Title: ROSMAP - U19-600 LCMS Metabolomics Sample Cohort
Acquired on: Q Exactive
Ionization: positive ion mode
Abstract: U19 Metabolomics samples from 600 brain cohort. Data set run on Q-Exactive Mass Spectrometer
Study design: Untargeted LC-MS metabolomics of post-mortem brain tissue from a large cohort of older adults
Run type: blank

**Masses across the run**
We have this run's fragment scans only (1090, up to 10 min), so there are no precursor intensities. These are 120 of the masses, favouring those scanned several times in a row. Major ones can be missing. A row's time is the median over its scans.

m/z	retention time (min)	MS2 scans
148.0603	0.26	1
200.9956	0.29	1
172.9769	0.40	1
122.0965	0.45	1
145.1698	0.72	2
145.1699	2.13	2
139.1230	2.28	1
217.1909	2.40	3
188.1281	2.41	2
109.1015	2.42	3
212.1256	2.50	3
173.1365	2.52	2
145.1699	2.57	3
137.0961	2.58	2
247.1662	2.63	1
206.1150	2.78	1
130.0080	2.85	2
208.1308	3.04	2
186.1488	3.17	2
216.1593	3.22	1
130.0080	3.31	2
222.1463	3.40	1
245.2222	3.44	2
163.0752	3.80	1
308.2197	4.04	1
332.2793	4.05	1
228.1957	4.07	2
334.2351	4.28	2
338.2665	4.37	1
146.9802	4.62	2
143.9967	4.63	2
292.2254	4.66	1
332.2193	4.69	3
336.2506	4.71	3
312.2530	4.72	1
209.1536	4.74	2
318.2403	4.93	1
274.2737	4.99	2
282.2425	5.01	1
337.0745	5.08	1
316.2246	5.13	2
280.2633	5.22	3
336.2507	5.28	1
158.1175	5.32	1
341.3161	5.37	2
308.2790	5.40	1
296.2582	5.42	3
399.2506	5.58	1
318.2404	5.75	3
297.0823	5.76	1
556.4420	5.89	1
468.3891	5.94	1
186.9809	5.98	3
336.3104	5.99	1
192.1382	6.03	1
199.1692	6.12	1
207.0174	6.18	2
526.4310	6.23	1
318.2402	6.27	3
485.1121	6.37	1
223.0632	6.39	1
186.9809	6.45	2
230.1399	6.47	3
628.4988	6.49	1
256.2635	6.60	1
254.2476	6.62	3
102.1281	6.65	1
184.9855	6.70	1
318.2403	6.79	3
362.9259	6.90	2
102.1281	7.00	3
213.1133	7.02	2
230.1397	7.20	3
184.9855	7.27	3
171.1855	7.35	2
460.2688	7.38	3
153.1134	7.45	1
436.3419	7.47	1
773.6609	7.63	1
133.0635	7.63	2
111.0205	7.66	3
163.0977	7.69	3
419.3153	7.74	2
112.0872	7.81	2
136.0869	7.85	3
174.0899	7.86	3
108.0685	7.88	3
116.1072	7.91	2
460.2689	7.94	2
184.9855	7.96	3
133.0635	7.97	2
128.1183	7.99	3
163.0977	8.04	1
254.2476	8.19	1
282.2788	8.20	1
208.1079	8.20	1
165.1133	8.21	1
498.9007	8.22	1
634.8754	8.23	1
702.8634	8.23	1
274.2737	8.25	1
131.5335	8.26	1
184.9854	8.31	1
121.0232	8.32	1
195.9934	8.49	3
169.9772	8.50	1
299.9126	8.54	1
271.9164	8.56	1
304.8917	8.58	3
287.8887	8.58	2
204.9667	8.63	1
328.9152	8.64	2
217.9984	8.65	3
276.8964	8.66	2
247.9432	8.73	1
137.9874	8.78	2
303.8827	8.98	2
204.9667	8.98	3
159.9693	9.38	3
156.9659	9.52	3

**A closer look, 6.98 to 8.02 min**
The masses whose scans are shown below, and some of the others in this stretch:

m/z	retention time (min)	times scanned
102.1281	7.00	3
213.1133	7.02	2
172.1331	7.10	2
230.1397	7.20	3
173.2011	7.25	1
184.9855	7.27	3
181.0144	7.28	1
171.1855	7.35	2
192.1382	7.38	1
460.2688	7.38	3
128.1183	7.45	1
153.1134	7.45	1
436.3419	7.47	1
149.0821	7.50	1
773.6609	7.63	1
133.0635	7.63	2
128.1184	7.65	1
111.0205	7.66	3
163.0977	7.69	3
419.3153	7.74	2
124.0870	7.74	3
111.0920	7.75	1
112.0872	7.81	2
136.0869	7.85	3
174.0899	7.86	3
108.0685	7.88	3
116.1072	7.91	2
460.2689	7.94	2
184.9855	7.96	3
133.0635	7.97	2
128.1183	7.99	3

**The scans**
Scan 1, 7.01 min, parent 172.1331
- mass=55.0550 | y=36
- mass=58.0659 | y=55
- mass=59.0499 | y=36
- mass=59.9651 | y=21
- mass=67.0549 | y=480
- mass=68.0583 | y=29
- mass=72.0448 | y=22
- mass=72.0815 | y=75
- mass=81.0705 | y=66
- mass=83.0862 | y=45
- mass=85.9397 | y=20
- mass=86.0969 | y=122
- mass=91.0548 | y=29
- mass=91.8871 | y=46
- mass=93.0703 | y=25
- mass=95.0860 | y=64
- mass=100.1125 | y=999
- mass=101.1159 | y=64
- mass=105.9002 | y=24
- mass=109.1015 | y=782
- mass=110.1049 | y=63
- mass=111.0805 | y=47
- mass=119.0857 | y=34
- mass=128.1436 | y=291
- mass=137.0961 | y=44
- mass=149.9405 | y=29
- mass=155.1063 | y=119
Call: Ion formula C9H18NO2+; adduct and structure open.
Assigned peaks:
- 67.0549: C5H7+
- 81.0705: C6H9+
- 83.0862: C6H11+
- 95.0860: C7H11+
- 109.1015: C8H13+
- 111.0805: C7H11O+
- 137.0961: C9H13O+
- 155.1063: C9H15O2+

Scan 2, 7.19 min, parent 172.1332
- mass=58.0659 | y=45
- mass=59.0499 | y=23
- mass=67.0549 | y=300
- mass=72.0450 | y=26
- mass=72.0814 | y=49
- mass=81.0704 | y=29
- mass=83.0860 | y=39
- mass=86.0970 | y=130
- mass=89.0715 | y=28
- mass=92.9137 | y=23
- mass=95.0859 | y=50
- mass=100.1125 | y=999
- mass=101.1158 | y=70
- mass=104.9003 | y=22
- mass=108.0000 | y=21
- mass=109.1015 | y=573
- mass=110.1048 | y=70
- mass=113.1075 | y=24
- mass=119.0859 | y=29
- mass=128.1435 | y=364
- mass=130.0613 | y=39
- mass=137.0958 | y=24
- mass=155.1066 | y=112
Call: Ion formula C9H18NO2+; adduct and structure open.
Assigned peaks:
- 67.0549: C5H7+
- 95.0859: C7H11+
- 109.1015: C8H13+
- 155.1066: C9H15O2+

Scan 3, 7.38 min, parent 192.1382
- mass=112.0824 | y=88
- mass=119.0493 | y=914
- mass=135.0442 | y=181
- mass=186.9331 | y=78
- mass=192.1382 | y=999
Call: Ion formula C12H18NO+; adduct and structure open.
Assigned peaks:
- 119.0493: C8H7O+
- 192.1382: C12H18NO+ precursor

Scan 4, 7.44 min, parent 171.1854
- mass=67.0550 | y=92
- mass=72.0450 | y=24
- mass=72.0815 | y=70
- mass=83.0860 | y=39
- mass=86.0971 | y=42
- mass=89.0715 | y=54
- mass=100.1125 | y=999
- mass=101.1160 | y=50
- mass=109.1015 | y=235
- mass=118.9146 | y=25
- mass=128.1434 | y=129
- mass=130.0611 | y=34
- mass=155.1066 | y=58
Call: C10H23N2+; most likely C10H22N2 as [M+H]+. No structure assigned.
Assigned peaks:
- 67.0550: C5H7+
- 72.0815: C4H10N+
- 86.0971: C5H12N+
- 100.1125: C6H14N+
- 128.1434: C8H18N+

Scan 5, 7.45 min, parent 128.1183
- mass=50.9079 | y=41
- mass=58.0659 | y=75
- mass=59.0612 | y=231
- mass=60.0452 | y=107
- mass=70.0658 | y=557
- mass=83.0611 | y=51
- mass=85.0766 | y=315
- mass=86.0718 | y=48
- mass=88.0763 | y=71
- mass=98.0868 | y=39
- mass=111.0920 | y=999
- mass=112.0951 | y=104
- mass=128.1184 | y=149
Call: Ion formula C6H14N3+; adduct and structure open.
Assigned peaks:
- 58.0659: C3H8N+
- 59.0612: C2H7N2+
- 70.0658: C4H8N+
- 83.0611: C4H7N2+
- 85.0766: C4H9N2+
- 86.0718: C3H8N3+
- 111.0920: C6H11N2+
- 128.1184: C6H14N3+ precursor
Possible structures for C6H13N3 [M+H]+ (probability):
- 2-(2-methyl-4,5-dihydroimidazol-1-yl)ethanamine, CC1=NCCN1CCN 0.10
- not listed 0.90

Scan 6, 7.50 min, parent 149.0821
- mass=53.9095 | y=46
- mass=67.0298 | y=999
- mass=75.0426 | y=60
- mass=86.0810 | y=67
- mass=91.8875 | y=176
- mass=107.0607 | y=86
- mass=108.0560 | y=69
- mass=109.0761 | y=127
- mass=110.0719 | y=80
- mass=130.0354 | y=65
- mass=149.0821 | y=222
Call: C7H9N4+; most likely C7H8N4 as [M+H]+. No structure assigned.
Assigned peaks:
- 67.0298: C3H3N2+
- 107.0607: C6H7N2+
- 108.0560: C5H6N3+
- 109.0761: C6H9N2+
- 110.0719: C5H8N3+
- 149.0821: C7H9N4+ precursor
Possible structures for C7H8N4 [M+H]+ (probability):
- (2,6-dimethylpyrimidin-4-yl)cyanamide, Cc1cc(NC#N)nc(C)n1 0.39
- (4,6-Dimethylpyrimidin-2-yl)cyanamide, Cc1cc(C)nc(NC#N)n1 0.28
- 5,7-dimethyl-[1,2,4]triazolo[1,5-a]pyrimidine, Cc1cc(C)n2ncnc2n1 0.06
- not listed 0.27

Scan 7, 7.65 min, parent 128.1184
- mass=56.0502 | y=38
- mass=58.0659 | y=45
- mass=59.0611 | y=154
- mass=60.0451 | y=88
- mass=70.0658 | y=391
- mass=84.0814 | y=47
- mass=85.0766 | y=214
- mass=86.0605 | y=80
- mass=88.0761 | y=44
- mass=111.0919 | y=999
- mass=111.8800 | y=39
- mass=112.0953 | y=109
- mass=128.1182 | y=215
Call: Ion formula C6H14N3+; adduct and structure open.
Assigned peaks:
- 58.0659: C3H8N+
- 59.0611: C2H7N2+
- 70.0658: C4H8N+
- 84.0814: C5H10N+
- 85.0766: C4H9N2+
- 111.0919: C6H11N2+
- 128.1182: C6H14N3+ precursor
Possible structures for C6H13N3 [M+H]+ (probability):
- 2-(2-methyl-4,5-dihydroimidazol-1-yl)ethanamine, CC1=NCCN1CCN 0.10
- not listed 0.90

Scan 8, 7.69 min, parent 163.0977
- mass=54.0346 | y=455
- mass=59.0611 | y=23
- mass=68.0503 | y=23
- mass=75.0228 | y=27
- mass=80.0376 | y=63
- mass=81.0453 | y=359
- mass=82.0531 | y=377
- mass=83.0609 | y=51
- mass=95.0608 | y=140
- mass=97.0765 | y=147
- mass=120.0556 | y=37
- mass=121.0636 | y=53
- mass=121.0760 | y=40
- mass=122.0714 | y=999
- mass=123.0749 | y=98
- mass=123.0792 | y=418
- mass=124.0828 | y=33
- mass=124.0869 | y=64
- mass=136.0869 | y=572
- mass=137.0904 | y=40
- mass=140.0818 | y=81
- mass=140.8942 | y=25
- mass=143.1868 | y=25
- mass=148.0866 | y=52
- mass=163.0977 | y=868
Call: Ion formula C8H11N4+; adduct and structure open.
Assigned peaks:
- 54.0346: C3H4N+
- 81.0453: C4H5N2+
- 83.0609: C4H7N2+
- 95.0608: C5H7N2+
- 97.0765: C5H9N2+
- 121.0760: C7H9N2+
- 122.0714: C6H8N3+
- 123.0792: C6H9N3+•
- 124.0869: C6H10N3+
- 136.0869: C7H10N3+
- 163.0977: C8H11N4+ precursor

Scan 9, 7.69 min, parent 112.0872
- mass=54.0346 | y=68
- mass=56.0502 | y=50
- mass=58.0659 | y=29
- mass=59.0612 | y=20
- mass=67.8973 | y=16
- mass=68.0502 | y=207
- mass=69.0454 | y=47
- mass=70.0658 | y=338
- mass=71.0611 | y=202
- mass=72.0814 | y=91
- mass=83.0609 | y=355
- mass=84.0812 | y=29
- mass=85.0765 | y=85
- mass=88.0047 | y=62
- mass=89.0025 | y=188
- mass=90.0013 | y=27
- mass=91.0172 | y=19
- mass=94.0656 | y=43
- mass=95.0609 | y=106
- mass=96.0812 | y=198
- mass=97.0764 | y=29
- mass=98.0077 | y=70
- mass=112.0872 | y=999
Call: Ion formula C5H10N3+; adduct and structure open.
Assigned peaks:
- 54.0346: C3H4N+
- 56.0502: C3H6N+
- 58.0659: C3H8N+
- 59.0612: C2H7N2+
- 68.0502: C4H6N+
- 69.0454: C3H5N2+
- 70.0658: C4H8N+
- 71.0611: C3H7N2+
- 72.0814: C4H10N+
- 83.0609: C4H7N2+
- 85.0765: C4H9N2+
- 95.0609: C5H7N2+
- 112.0872: C5H10N3+ precursor

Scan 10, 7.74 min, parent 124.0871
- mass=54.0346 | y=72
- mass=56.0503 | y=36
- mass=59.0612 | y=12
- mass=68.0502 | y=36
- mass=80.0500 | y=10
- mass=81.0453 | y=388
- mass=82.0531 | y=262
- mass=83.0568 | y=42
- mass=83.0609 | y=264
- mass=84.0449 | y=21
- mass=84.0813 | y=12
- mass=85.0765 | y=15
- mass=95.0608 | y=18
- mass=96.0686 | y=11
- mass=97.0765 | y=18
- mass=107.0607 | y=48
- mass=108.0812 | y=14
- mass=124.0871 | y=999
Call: Ion formula C6H10N3+; adduct and structure open.
Assigned peaks:
- 54.0346: C3H4N+
- 56.0503: C3H6N+
- 68.0502: C4H6N+
- 81.0453: C4H5N2+
- 83.0609: C4H7N2+
- 95.0608: C5H7N2+
- 97.0765: C5H9N2+
- 107.0607: C6H7N2+
- 124.0871: C6H10N3+ precursor

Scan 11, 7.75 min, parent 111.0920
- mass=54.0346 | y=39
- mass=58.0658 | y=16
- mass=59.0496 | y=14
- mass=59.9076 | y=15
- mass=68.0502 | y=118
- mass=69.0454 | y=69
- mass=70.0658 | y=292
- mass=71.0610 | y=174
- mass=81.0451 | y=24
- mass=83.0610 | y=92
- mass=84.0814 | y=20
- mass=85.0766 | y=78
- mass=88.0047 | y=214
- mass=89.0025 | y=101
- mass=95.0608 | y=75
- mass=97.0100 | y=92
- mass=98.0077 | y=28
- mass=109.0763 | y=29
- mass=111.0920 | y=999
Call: Ion formula C6H11N2+; adduct and structure open.
Assigned peaks:
- 54.0346: C3H4N+
- 58.0658: C3H8N+
- 68.0502: C4H6N+
- 69.0454: C3H5N2+
- 70.0658: C4H8N+
- 71.0610: C3H7N2+
- 81.0451: C4H5N2+
- 83.0610: C4H7N2+
- 84.0814: C5H10N+
- 85.0766: C4H9N2+
- 95.0608: C5H7N2+
- 111.0920: C6H11N2+ precursor

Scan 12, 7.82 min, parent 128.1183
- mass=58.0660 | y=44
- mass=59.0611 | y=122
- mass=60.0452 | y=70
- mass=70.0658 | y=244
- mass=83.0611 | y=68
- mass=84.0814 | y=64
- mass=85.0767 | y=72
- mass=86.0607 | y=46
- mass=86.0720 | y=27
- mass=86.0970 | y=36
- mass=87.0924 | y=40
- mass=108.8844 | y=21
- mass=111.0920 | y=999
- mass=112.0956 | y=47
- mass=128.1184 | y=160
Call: Ion formula C6H14N3+; adduct and structure open.
Assigned peaks:
- 58.0660: C3H8N+
- 59.0611: C2H7N2+
- 70.0658: C4H8N+
- 83.0611: C4H7N2+
- 84.0814: C5H10N+
- 85.0767: C4H9N2+
- 111.0920: C6H11N2+
- 128.1184: C6H14N3+ precursor
Possible structures for C6H13N3 [M+H]+ (probability):
- 2-(2-methyl-4,5-dihydroimidazol-1-yl)ethanamine, CC1=NCCN1CCN 0.10
- not listed 0.90

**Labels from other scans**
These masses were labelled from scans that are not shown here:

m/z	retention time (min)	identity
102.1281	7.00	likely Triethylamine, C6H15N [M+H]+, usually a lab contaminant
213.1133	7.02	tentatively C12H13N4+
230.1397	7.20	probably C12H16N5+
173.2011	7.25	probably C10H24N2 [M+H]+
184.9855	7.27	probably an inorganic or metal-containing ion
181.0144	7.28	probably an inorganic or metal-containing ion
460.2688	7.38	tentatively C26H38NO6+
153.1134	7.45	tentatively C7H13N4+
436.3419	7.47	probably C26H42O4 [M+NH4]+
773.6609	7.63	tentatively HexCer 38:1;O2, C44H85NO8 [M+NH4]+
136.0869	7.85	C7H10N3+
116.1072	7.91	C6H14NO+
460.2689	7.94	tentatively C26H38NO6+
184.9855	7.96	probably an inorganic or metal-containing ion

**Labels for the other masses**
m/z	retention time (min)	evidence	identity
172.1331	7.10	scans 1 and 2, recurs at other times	C9H18NO2+ (perhaps background, or a peak's tail)
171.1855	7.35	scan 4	probably C10H22N2 [M+H]+
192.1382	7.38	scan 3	C12H18NO+
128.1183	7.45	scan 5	C6H14N3+
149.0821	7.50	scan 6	probably C7H8N4 [M+H]+
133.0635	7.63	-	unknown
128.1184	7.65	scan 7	C6H14N3+
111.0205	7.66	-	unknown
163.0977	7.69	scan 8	C8H11N4+
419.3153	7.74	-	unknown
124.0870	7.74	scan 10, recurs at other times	C6H10N3+ (perhaps background, or a peak's tail)
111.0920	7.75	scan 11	C6H11N2+
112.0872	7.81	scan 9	C5H10N3+
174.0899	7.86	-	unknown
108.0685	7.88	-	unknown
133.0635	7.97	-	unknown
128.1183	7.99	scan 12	C6H14N3+